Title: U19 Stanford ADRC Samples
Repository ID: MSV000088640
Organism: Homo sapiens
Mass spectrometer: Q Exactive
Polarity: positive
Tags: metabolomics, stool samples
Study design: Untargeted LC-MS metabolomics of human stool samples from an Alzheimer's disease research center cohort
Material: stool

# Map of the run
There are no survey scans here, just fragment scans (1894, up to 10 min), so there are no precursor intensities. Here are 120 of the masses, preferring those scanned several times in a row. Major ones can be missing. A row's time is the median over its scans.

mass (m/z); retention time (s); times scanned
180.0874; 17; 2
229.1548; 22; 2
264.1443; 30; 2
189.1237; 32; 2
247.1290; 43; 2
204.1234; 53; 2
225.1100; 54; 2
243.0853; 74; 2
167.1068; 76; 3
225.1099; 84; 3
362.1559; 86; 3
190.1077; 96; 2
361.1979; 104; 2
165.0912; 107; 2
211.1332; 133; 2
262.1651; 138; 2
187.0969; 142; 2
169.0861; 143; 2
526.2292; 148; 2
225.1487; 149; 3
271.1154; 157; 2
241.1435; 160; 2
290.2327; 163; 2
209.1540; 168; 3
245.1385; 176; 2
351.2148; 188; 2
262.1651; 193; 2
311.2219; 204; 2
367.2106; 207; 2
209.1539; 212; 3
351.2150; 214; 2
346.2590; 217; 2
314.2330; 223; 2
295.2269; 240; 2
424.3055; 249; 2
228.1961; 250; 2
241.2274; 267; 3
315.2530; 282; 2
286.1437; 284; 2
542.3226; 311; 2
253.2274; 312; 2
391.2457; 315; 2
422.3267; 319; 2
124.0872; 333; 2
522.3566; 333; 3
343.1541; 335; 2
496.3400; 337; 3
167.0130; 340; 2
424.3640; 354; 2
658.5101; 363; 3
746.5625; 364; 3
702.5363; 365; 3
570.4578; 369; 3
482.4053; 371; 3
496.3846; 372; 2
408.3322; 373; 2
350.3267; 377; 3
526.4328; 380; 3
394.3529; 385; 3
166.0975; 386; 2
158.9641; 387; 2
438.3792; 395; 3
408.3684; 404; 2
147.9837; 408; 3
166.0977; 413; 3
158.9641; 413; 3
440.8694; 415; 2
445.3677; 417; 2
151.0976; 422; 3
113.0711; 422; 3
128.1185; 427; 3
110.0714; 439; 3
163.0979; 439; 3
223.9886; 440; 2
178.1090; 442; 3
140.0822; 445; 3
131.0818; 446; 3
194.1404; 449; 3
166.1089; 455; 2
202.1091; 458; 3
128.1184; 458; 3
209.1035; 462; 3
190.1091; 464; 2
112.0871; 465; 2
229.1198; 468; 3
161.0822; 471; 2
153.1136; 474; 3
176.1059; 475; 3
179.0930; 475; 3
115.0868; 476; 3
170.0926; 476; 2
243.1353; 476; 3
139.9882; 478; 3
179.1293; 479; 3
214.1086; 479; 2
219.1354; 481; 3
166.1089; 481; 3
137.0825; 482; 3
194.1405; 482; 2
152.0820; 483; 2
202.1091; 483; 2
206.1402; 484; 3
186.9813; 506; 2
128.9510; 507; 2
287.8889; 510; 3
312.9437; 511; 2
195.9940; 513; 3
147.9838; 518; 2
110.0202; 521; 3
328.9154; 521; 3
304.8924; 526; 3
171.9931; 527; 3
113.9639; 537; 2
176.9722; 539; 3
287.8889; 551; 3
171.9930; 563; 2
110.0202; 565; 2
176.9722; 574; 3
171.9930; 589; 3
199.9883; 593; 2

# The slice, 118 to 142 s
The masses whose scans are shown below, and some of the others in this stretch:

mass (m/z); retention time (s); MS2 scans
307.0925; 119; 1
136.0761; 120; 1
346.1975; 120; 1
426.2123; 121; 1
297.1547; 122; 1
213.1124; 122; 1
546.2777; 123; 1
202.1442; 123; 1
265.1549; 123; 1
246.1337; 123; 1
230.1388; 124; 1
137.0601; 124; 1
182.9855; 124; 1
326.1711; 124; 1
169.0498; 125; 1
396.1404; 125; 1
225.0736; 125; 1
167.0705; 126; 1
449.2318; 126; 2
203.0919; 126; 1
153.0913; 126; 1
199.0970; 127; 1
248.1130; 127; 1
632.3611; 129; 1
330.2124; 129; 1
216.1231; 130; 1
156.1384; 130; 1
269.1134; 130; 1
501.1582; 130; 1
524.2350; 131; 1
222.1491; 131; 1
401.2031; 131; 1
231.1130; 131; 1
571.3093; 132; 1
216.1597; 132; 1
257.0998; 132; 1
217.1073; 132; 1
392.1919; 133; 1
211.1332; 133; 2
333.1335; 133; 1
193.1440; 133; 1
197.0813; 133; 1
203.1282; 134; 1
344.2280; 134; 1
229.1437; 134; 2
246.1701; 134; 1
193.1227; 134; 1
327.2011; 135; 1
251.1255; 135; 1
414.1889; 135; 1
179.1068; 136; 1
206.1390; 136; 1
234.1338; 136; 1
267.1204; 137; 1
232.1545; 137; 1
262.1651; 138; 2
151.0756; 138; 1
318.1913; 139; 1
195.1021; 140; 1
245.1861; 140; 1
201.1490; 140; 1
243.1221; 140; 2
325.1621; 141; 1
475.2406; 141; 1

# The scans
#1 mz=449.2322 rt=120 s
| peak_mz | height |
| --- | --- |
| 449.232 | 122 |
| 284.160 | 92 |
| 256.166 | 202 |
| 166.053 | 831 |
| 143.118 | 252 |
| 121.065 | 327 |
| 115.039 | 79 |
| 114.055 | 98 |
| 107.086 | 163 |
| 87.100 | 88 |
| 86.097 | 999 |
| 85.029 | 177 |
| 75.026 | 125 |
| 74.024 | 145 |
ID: By mass alone: 143.118 C7H15N2O+, 121.065 C8H9O+, 115.039 C5H7O3+, 114.055 C5H8NO2+, 107.086 C8H11+, 86.097 C5H12N+, 85.029 C4H5O2+, 74.024 C2H4NO2+. Often a marker: 86.097 (leucine or isoleucine immonium); isomers are possible. Formula candidates: C20H37N2O7S+ 0.17. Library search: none.

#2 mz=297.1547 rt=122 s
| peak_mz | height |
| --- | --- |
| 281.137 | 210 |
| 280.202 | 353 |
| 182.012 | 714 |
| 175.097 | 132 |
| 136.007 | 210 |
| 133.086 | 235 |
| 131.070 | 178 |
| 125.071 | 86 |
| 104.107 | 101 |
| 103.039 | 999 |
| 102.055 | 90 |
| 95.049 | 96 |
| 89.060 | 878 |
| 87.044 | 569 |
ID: Likely formula C12H24O8 ([M+H]+, ion C12H25O8+).
Peak formulas, by exact mass: m/z 175.097 C8H15O4+; m/z 133.086 C6H13O3+; m/z 131.070 C6H11O3+; m/z 103.039 C4H7O3+; m/z 95.049 C6H7O+; m/z 89.060 C4H9O2+; m/z 87.044 C4H7O2+

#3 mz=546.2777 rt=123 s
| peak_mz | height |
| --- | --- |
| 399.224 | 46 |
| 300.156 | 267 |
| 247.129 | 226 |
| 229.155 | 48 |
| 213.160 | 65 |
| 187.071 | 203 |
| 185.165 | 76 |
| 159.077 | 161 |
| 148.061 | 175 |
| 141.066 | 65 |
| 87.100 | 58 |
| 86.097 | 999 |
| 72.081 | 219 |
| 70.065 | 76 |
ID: Likely formula C23H39N5O10 ([M+H]+, ion C23H40N5O10+).
Ranked candidates for C23H39N5O10 [M+H]+: CCC(C)C(NC(=O)C(CCC(=O)O)NC(=O)CN)C(=O)NC(C(=O)NC(CCC(=O)O)C(=O)O)C(C)C (in silico) 0.13; none of these 0.87
Peak formulas, by exact mass: m/z 300.156 C13H22N3O5+; m/z 247.129 C10H19N2O5+; m/z 229.155 C11H21N2O3+; m/z 213.160 C11H21N2O2+; m/z 187.071 C7H11N2O4+; m/z 185.165 C10H21N2O+; m/z 159.077 C6H11N2O3+; m/z 148.061 C5H10NO4+; m/z 141.066 C6H9N2O2+; m/z 86.097 C5H12N+; m/z 72.081 C4H10N+; m/z 70.065 C4H8N+

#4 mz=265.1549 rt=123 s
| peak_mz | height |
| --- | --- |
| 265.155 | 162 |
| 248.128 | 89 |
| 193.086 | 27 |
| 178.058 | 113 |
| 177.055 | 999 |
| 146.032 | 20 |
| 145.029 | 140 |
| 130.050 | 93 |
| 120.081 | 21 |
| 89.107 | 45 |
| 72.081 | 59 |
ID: Feruloylputrescine, C14H20N2O3, [M+H]+, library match (level 2). SMILES COc1cc(C=CC(=O)NCCCCN)ccc1O.
Peak formulas, by exact mass: m/z 265.155 C14H21N2O3+ precursor; m/z 248.128 C14H18NO3+ (NH3 lost); m/z 177.055 C10H9O3+ feruloyl acylium; m/z 145.029 C9H5O2+; m/z 89.107 C4H13N2+; m/z 72.081 C4H10N+

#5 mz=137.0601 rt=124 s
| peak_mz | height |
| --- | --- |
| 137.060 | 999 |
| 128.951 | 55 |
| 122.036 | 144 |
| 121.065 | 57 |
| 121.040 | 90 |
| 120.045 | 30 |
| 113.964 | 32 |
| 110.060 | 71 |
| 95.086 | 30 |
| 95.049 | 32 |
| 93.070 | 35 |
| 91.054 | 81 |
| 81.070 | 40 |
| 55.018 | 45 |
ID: Composition C8H9O2+; not identified further.

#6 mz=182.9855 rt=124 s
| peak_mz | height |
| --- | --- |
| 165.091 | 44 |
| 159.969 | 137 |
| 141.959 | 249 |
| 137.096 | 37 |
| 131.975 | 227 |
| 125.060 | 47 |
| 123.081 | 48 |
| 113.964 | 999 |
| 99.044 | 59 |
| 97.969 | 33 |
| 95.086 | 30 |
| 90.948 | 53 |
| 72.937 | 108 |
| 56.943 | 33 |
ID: Reads as inorganic or metal-containing ion.

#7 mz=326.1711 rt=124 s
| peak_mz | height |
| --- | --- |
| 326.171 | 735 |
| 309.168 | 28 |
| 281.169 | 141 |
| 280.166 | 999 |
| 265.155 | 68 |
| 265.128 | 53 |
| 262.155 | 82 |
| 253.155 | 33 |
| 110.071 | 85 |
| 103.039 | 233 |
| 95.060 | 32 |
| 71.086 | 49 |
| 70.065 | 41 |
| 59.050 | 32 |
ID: Likely formula C15H23N3O5 ([M+H]+, ion C15H24N3O5+). Class: Carboxylic acids and derivatives. This scan alone may not settle the call.
Ranked candidates for C15H23N3O5 [M+H]+: O=C(O)CCCCCCCC(=O)NC(Cc1cnc[nH]1)C(=O)O (in silico) 0.14; none of these 0.86
Peak formulas, by exact mass: m/z 326.171 C15H24N3O5+ precursor; m/z 280.166 C14H22N3O3+ (CH2O2 lost); m/z 265.155 C14H21N2O3+ (CH3NO2 lost); m/z 262.155 C14H20N3O2+ (CH2O2 + H2O lost); m/z 110.071 C5H8N3+; m/z 103.039 C4H7O3+; m/z 71.086 C5H11+; m/z 70.065 C4H8N+

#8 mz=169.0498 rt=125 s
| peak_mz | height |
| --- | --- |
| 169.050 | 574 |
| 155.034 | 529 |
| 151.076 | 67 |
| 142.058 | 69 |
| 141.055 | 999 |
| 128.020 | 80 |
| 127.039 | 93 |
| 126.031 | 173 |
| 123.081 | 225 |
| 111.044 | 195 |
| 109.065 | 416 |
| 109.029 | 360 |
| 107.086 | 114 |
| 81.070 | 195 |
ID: Likely formula C8H8O4 ([M+H]+, ion C8H9O4+).
Ranked candidates for C8H8O4 [M+H]+: 2,6-Dimethoxyquinone, COC1=CC(=O)C=C(OC)C1=O 0.18; 2,5-Dimethoxy-1,4-benzoquinone, COC1=CC(=O)C(OC)=CC1=O 0.14; 4,5-dimethoxycyclohexa-3,5-diene-1,2-dione, COC1=CC(=O)C(=O)C=C1OC 0.05; 3,5-dimethoxycyclohexa-3,5-diene-1,2-dione, COC1=CC(=O)C(=O)C(OC)=C1 0.04; none of these 0.59
Peak formulas, by exact mass: m/z 169.050 C8H9O4+ precursor; m/z 155.034 C7H7O4+ (CH2 lost); m/z 141.055 C7H9O3+ (CO lost); m/z 127.039 C6H7O3+ (C2H2O lost); m/z 126.031 C6H6O3+•; m/z 111.044 C6H7O2+ (C2H2O2 lost); m/z 109.029 C6H5O2+ (C2H4O2 lost); m/z 81.070 C6H9+ (C2O4 lost)

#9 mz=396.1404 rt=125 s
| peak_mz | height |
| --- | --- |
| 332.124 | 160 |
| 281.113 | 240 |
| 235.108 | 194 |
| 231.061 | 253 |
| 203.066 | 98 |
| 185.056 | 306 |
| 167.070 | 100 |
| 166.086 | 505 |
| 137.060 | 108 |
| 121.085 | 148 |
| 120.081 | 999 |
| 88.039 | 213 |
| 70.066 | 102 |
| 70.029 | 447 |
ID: Likely formula C17H21N3O8 ([M+H]+, ion C17H22N3O8+).
Ranked candidates for C17H21N3O8 [M+H]+: NC(CC(=O)NC(CC(=O)O)C(=O)NC(Cc1ccccc1)C(=O)O)C(=O)O 0.20; Asp-Asp-Phe, NC(CC(=O)O)C(=O)NC(CC(=O)O)C(=O)NC(Cc1ccccc1)C(=O)O 0.16; none of these 0.64
Peak formulas, by exact mass: m/z 332.124 C16H18N3O5+ (CH2O2 + H2O lost); m/z 281.113 C13H17N2O5+; m/z 235.108 C12H15N2O3+; m/z 231.061 C8H11N2O6+; m/z 203.066 C7H11N2O5+; m/z 185.056 C7H9N2O4+; m/z 167.070 C9H11O3+; m/z 166.086 C9H12NO2+; m/z 137.060 C8H9O2+; m/z 120.081 C8H10N+; m/z 88.039 C3H6NO2+; m/z 70.066 C4H8N+; m/z 70.029 C3H4NO+

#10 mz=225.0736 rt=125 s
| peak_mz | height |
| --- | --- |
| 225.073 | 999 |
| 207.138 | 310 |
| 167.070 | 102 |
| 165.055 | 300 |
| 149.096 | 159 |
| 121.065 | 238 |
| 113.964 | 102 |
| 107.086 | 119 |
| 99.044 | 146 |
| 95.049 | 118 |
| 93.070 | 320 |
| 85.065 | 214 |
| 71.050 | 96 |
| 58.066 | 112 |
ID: Likely formula C9H14O5 ([M+Na]+, ion C9H14NaO5+).
Peak formulas, by exact mass: m/z 225.073 C9H14NaO5+ precursor; m/z 167.070 C9H11O3+; m/z 165.055 C9H9O3+; m/z 121.065 C8H9O+; m/z 107.086 C8H11+; m/z 99.044 C5H7O2+; m/z 95.049 C6H7O+; m/z 93.070 C7H9+; m/z 85.065 C5H9O+; m/z 71.050 C4H7O+

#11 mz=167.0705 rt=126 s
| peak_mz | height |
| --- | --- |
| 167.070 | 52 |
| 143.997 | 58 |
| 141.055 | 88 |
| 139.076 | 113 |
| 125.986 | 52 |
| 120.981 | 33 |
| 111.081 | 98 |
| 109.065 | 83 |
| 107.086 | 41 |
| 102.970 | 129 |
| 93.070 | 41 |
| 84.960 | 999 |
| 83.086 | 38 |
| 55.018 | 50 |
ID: Composition C9H11O3+; not identified further. Much of the strong signal is not assigned to this ion.

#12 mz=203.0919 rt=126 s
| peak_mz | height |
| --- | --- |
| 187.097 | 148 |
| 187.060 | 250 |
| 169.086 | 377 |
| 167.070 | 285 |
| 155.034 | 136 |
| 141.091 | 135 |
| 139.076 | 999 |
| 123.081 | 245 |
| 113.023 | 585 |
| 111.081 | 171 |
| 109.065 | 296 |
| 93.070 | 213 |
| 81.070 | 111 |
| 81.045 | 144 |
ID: Elutes with scan 10, and together they fit one molecule, C9H14O5, as [M+Na]+ there and [M+H]+ here. So this ion is probably C9H15O5+.
Peak formulas, by exact mass: m/z 187.060 C8H11O5+ (CH4 lost); m/z 167.070 C9H11O3+ (2 H2O lost); m/z 155.034 C7H7O4+; m/z 141.091 C8H13O2+ (CH2O3 lost); m/z 139.076 C8H11O2+ (CH2O2 + H2O lost); m/z 123.081 C8H11O+ (CH4O4 lost); m/z 113.023 C5H5O3+ (C4H10O2 lost); m/z 111.081 C7H11O+ (C2H4O4 lost); m/z 109.065 C7H9O+ (C2H6O4 lost); m/z 93.070 C7H9+; m/z 81.070 C6H9+

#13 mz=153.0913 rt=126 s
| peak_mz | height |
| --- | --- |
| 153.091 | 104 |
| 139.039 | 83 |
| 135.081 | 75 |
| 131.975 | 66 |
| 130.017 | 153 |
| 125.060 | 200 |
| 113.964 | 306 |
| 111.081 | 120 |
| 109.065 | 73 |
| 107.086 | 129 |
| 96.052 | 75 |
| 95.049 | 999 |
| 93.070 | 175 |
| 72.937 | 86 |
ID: Likely formula C9H12O2 ([M+H]+, ion C9H13O2+).
Peak formulas, by exact mass: m/z 153.091 C9H13O2+ precursor; m/z 135.081 C9H11O+ (H2O lost); m/z 125.060 C7H9O2+ (C2H4 lost); m/z 111.081 C7H11O+ (C2H2O lost); m/z 109.065 C7H9O+ (C2H4O lost); m/z 107.086 C8H11+ (CH2O2 lost); m/z 95.049 C6H7O+ (C3H6O lost); m/z 93.070 C7H9+ (C2H4O2 lost)

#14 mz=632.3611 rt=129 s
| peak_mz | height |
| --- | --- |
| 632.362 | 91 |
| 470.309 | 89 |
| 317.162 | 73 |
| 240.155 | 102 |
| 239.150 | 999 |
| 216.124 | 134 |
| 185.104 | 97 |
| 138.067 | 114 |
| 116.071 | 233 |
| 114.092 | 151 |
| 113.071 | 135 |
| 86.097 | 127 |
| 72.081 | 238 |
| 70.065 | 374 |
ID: Likely formula C27H49N7O10 ([M+H]+, ion C27H50N7O10+).
Peak formulas, by exact mass: m/z 632.362 C27H50N7O10+ precursor; m/z 470.309 C21H40N7O5+; m/z 317.162 C16H21N4O3+; m/z 239.150 C11H19N4O2+; m/z 185.104 C7H13N4O2+; m/z 138.067 C6H8N3O+; m/z 116.071 C5H10NO2+; m/z 114.092 C6H12NO+; m/z 113.071 C5H9N2O+; m/z 86.097 C5H12N+; m/z 72.081 C4H10N+; m/z 70.065 C4H8N+

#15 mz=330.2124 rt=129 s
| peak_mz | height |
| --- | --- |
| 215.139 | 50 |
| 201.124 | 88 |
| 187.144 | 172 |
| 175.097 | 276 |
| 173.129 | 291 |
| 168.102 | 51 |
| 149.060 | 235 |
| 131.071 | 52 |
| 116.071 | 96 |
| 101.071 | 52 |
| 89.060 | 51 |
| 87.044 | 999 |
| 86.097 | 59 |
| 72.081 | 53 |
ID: Tentative composition C14H28N5O4+. This spectrum alone may not be enough to confirm it.
Peak formulas, by exact mass: m/z 215.139 C10H19N2O3+; m/z 201.124 C9H17N2O3+; m/z 187.144 C9H19N2O2+; m/z 175.097 C8H15O4+; m/z 173.129 C8H17N2O2+; m/z 168.102 C9H14NO2+; m/z 149.060 C9H9O2+; m/z 131.071 C6H11O3+; m/z 116.071 C5H10NO2+; m/z 101.071 C4H9N2O+; m/z 87.044 C4H7O2+; m/z 86.097 C5H12N+; m/z 72.081 C4H10N+

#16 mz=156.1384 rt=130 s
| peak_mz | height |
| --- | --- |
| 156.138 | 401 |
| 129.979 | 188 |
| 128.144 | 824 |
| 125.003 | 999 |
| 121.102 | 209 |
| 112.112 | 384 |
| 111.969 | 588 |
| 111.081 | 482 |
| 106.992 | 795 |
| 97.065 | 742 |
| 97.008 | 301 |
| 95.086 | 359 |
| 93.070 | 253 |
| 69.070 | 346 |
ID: Composition C9H18NO+; not identified further.
Peak formulas, by exact mass: m/z 156.138 C9H18NO+ precursor; m/z 128.144 C8H18N+ (CO lost); m/z 121.102 C9H13+ (H2O + NH3 lost); m/z 112.112 C7H14N+ (C2H4O lost); m/z 111.081 C7H11O+ (C2H7N lost); m/z 97.065 C6H9O+ (C3H9N lost); m/z 95.086 C7H11+ (C2H7NO lost); m/z 93.070 C7H9+; m/z 69.070 C5H9+ (C4H9NO lost)

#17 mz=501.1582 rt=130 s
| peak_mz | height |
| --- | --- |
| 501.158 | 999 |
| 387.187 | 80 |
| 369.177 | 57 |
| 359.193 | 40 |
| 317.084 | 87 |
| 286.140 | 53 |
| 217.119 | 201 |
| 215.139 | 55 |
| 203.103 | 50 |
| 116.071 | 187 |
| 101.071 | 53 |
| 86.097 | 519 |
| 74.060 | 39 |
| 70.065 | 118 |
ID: By mass alone: 116.071 C5H10NO2+, 101.071 C4H9N2O+, 86.097 C5H12N+, 74.060 C3H8NO+, 70.065 C4H8N+. Often a marker: 86.097 (leucine or isoleucine immonium), 70.065 (proline immonium); isomers are possible. No formula scored well. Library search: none.

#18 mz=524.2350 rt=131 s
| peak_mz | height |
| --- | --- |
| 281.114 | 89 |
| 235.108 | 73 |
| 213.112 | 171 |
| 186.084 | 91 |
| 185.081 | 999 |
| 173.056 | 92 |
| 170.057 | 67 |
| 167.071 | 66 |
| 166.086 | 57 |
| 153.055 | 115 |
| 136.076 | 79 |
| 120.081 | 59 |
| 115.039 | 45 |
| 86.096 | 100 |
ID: Likely formula C22H34O13 ([M+NH4]+, ion C22H38NO13+). This scan alone may not settle the call.
Peak formulas, by exact mass: m/z 213.112 C11H17O4+; m/z 185.081 C9H13O4+; m/z 167.071 C9H11O3+; m/z 166.086 C9H12NO2+; m/z 153.055 C8H9O3+; m/z 115.039 C5H7O3+

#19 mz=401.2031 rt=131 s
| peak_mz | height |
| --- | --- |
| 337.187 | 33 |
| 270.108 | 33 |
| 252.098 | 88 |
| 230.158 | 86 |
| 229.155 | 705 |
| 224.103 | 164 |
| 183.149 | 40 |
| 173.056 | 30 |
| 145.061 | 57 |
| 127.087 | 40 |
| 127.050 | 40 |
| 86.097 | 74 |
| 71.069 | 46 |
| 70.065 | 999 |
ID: Likely formula C17H28N4O7 ([M+H]+, ion C17H29N4O7+). Class: Polypeptides.
Ranked candidates for C17H28N4O7 [M+H]+: CCC(C)C(NC(=O)C1CCCN1C(=O)CNC(=O)C(N)CC(=O)O)C(=O)O (in silico) 0.09; CC(C)CC(NC(=O)C1CCCN1C(=O)CNC(=O)C(N)CC(=O)O)C(=O)O (in silico) 0.04; none of these 0.87
Peak formulas, by exact mass: m/z 252.098 C11H14N3O4+; m/z 229.155 C11H21N2O3+; m/z 224.103 C10H14N3O3+; m/z 183.149 C10H19N2O+; m/z 145.061 C5H9N2O3+; m/z 127.087 C6H11N2O+; m/z 127.050 C5H7N2O2+; m/z 86.097 C5H12N+; m/z 70.065 C4H8N+

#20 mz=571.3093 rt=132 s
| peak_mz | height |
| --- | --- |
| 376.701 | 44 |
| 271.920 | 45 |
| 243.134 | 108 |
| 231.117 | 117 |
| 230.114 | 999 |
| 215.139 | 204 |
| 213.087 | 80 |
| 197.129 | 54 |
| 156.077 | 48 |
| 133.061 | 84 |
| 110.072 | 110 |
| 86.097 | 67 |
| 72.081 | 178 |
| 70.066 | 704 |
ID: By mass alone: 110.072 C5H8N3+, 86.097 C5H12N+, 72.081 C4H10N+, 70.066 C4H8N+. Often a marker: 70.066 (proline immonium); isomers are possible. Formula candidates: C25H43N6O9+ 0.25. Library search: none.

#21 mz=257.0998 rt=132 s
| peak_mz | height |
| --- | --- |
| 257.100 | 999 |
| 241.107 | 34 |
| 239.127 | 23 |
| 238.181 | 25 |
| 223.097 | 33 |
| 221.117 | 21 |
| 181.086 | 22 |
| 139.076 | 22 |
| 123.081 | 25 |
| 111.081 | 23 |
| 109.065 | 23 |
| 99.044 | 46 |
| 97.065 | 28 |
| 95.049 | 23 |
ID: Likely formula C10H18O6 ([M+Na]+, ion C10H18NaO6+). Another ion of the same compound would help confirm this.
Peak formulas, by exact mass: m/z 257.100 C10H18NaO6+ precursor; m/z 181.086 C10H13O3+; m/z 139.076 C8H11O2+; m/z 123.081 C8H11O+; m/z 111.081 C7H11O+; m/z 109.065 C7H9O+; m/z 99.044 C5H7O2+; m/z 97.065 C6H9O+; m/z 95.049 C6H7O+

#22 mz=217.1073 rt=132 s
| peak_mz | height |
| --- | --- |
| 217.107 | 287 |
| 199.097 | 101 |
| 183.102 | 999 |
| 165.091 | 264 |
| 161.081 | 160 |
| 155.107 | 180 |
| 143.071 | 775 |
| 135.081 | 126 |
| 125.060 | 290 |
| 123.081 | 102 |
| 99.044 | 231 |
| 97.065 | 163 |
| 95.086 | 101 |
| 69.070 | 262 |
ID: Composition C10H17O5+; not identified further.
Peak formulas, by exact mass: m/z 217.107 C10H17O5+ precursor; m/z 199.097 C10H15O4+ (H2O lost); m/z 161.081 C7H13O4+ (C3H4O lost); m/z 155.107 C9H15O2+ (CH2O3 lost); m/z 143.071 C7H11O3+ (C3H6O2 lost); m/z 135.081 C9H11O+; m/z 125.060 C7H9O2+ (C3H8O3 lost); m/z 123.081 C8H11O+ (C2H6O4 lost); m/z 99.044 C5H7O2+; m/z 97.065 C6H9O+; m/z 95.086 C7H11+; m/z 69.070 C5H9+

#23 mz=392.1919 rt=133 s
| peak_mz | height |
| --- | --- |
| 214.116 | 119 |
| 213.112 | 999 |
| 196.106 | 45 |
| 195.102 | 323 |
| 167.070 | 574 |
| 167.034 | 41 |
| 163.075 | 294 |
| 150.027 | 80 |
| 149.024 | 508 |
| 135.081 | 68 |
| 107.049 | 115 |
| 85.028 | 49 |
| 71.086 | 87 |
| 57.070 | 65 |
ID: Tentatively Dihydrosyringin, COc1cc(CCCO)cc(OC)c1OC1OC(CO)C(O)C(O)C1O or a related isomer (C17H26O9, [M+NH4]+).
Peak formulas, by exact mass: m/z 213.112 C11H17O4+; m/z 195.102 C11H15O3+; m/z 167.070 C9H11O3+; m/z 167.034 C8H7O4+; m/z 163.075 C10H11O2+; m/z 149.024 C8H5O3+; m/z 135.081 C9H11O+; m/z 107.049 C7H7O+; m/z 85.028 C4H5O2+; m/z 71.086 C5H11+; m/z 57.070 C4H9+

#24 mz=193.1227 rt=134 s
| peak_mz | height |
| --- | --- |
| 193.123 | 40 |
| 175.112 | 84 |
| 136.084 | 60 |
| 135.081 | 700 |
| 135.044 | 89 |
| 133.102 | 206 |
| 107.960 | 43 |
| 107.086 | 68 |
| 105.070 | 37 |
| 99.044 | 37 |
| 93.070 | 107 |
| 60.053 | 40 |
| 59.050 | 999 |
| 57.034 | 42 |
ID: Composition C12H17O2+; not identified further.
Peak formulas, by exact mass: m/z 193.123 C12H17O2+ precursor; m/z 175.112 C12H15O+ (H2O lost); m/z 135.081 C9H11O+ (C3H6O lost); m/z 135.044 C8H7O2+ (C4H10 lost); m/z 133.102 C10H13+ (C2H4O2 lost); m/z 107.086 C8H11+ (C4H6O2 lost); m/z 93.070 C7H9+; m/z 59.050 C3H7O+; m/z 57.034 C3H5O+

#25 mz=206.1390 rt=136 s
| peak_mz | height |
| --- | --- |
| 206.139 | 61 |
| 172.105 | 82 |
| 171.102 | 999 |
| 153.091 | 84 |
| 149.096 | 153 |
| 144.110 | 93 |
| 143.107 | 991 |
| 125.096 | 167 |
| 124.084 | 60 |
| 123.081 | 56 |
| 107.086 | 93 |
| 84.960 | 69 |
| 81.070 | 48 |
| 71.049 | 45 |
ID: Likely formula C9H16O4 ([M+NH4]+, ion C9H20NO4+).
Ranked candidates for C9H16O4 [M+NH4]+: 2-hydroxy-7-methyl-6-oxooctanoic acid, CC(C)C(=O)CCCC(O)C(=O)O 0.05; 2-propan-2-ylhexanedioic acid, CC(C)C(CCCC(=O)O)C(=O)O 0.05; Azelaic acid, O=C(O)CCCCCCCC(=O)O 0.04; 2-hydroxy-3-methyl-3-(oxolan-2-yl)butanoic acid, CC(C)(C1CCCO1)C(O)C(=O)O 0.03; 2-hydroxy-5-methyl-2-(2-oxoethyl)hexanoic acid, CC(C)CCC(O)(CC=O)C(=O)O 0.03; none of these 0.80
Peak formulas, by exact mass: m/z 206.139 C9H20NO4+ precursor; m/z 171.102 C9H15O3+ (H2O + NH3 lost); m/z 153.091 C9H13O2+ (2 H2O + NH3 lost); m/z 143.107 C8H15O2+ (CH5NO2 lost); m/z 125.096 C8H13O+; m/z 123.081 C8H11O+; m/z 107.086 C8H11+; m/z 81.070 C6H9+; m/z 71.049 C4H7O+

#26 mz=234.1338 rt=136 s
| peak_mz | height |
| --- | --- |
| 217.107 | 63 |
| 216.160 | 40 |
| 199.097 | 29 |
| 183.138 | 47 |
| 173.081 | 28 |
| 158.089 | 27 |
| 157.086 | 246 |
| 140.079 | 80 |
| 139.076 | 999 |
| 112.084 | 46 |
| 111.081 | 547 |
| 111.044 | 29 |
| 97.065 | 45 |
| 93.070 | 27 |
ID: Likely formula C10H16O5 ([M+NH4]+, ion C10H20NO5+).
Peak formulas, by exact mass: m/z 217.107 C10H17O5+ (NH3 lost); m/z 157.086 C8H13O3+ (C2H7NO2 lost); m/z 139.076 C8H11O2+; m/z 111.081 C7H11O+; m/z 97.065 C6H9O+

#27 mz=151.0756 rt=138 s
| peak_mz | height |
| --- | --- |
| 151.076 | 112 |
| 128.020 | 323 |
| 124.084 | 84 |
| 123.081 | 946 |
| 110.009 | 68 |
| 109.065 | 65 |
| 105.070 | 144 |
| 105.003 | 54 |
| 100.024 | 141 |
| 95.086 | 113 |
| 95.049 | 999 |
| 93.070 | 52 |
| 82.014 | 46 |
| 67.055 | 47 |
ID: Composition C9H11O2+; not identified further.
Peak formulas, by exact mass: m/z 151.076 C9H11O2+ precursor; m/z 123.081 C8H11O+ (CO lost); m/z 109.065 C7H9O+ (C2H2O lost); m/z 105.070 C8H9+ (CH2O2 lost); m/z 95.086 C7H11+ (C2O2 lost); m/z 95.049 C6H7O+ (C3H4O lost); m/z 93.070 C7H9+ (C2H2O2 lost); m/z 67.055 C5H7+ (C4H4O2 lost)

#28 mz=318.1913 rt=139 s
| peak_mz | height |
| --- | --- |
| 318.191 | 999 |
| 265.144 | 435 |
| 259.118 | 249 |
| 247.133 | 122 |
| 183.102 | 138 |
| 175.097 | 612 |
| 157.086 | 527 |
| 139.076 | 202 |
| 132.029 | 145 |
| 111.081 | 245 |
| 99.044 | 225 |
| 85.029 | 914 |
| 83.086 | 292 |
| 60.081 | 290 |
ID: CAR 8:1;O2, C15H27NO6, [M+H]+; acylcarnitine by its class-specific fragments.
Peak formulas, by exact mass: m/z 318.191 C15H28NO6+ precursor; m/z 265.144 C15H21O4+ (2 H2O + NH3 lost); m/z 259.118 C12H19O6+ (C3H9N lost); m/z 247.133 C15H19O3+; m/z 183.102 C10H15O3+; m/z 175.097 C8H15O4+; m/z 157.086 C8H13O3+; m/z 139.076 C8H11O2+; m/z 132.029 C4H6NO4+; m/z 111.081 C7H11O+; m/z 99.044 C5H7O2+; m/z 85.029 C4H5O2+; m/z 83.086 C6H11+; m/z 60.081 C3H10N+

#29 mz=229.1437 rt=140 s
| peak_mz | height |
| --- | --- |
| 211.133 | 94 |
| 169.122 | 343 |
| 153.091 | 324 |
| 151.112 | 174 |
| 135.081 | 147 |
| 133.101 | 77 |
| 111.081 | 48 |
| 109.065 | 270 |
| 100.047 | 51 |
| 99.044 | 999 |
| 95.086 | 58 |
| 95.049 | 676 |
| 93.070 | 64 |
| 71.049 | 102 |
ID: Composition C12H21O4+; not identified further.
Peak formulas, by exact mass: m/z 211.133 C12H19O3+ (H2O lost); m/z 169.122 C10H17O2+ (C2H4O2 lost); m/z 153.091 C9H13O2+ (C3H8O2 lost); m/z 151.112 C10H15O+ (C2H6O3 lost); m/z 135.081 C9H11O+; m/z 133.101 C10H13+; m/z 111.081 C7H11O+; m/z 109.065 C7H9O+; m/z 99.044 C5H7O2+; m/z 95.086 C7H11+; m/z 95.049 C6H7O+; m/z 93.070 C7H9+; m/z 71.049 C4H7O+

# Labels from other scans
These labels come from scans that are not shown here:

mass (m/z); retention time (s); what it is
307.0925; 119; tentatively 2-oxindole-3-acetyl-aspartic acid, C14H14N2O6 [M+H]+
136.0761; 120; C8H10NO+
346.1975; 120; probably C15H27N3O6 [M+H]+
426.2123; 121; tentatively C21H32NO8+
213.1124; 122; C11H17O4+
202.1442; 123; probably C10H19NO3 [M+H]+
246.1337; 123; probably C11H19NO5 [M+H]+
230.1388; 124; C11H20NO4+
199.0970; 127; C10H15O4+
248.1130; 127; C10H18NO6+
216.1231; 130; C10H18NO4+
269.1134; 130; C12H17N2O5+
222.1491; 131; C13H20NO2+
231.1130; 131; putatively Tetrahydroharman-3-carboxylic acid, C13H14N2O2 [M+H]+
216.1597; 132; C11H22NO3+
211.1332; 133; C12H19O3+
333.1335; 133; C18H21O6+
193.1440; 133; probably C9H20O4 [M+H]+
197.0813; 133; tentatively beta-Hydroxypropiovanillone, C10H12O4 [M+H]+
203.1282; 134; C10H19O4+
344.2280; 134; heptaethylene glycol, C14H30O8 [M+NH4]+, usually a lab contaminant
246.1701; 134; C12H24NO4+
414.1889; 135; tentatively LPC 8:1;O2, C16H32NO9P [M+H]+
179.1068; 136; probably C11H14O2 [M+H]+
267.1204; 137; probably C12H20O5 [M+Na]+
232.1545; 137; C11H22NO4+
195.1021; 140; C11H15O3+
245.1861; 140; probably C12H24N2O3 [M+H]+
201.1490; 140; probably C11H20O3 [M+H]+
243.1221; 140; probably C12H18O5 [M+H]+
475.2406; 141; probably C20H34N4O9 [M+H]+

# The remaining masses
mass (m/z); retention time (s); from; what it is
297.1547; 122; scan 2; probably C12H24O8 [M+H]+
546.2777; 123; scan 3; probably C23H39N5O10 [M+H]+
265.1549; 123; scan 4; putatively Feruloylputrescine, C14H20N2O3 [M+H]+
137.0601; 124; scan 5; probably C8H9O2+
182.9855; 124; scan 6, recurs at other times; probably an inorganic or metal-containing ion (perhaps background, or a peak's tail)
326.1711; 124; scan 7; probably C15H23N3O5 [M+H]+
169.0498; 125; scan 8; probably C8H8O4 [M+H]+
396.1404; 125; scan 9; probably C17H21N3O8 [M+H]+
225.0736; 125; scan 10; probably C9H14O5 [M+Na]+
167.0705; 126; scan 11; probably C9H11O3+ (the spectrum may be mixed)
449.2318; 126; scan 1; not assigned
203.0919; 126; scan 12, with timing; probably [M+H]+ of the molecule that gives 225.0736 (C9H14O5)
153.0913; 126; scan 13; probably C9H12O2 [M+H]+
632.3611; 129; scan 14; probably C27H49N7O10 [M+H]+
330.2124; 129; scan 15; tentatively C14H28N5O4+
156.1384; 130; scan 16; C9H18NO+
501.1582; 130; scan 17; not assigned
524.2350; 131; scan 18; probably C22H34O13 [M+NH4]+
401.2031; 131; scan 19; probably C17H28N4O7 [M+H]+
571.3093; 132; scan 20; not assigned
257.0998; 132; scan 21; probably C10H18O6 [M+Na]+
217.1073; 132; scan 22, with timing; probably [M+H]+ of the molecule that gives 234.1338 (C10H16O5)
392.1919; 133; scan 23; tentatively Dihydrosyringin or an isomer, C17H26O9 [M+NH4]+
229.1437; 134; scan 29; C12H21O4+
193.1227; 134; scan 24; C12H17O2+
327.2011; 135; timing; probably [M+H]+ of the molecule that gives 344.2280 (heptaethylene glycol), usually a lab contaminant
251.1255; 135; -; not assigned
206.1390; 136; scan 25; probably C9H16O4 [M+NH4]+
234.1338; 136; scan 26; probably C10H16O5 [M+NH4]+
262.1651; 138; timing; probably [M+NH4]+ of the molecule that gives 267.1204 (C12H20O5)
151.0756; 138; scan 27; C9H11O2+
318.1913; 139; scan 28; CAR 8:1;O2, C15H27NO6 [M+H]+
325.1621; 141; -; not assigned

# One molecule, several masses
- At 125 s, 2 masses probably come from one molecule, C9H14O5: 225.0736 [M+Na]+ and 203.0919 [M+H]+.
- At 134 s, 2 masses probably come from one molecule, heptaethylene glycol (C14H30O8), usually a lab contaminant: 344.2280 [M+NH4]+ and 327.2011 [M+H]+.
- At 136 s, 2 masses probably come from one molecule, C10H16O5: 234.1338 [M+NH4]+ and 217.1073 [M+H]+.
- At 137 s, 2 masses probably come from one molecule, C12H20O5: 267.1204 [M+Na]+ and 262.1651 [M+NH4]+.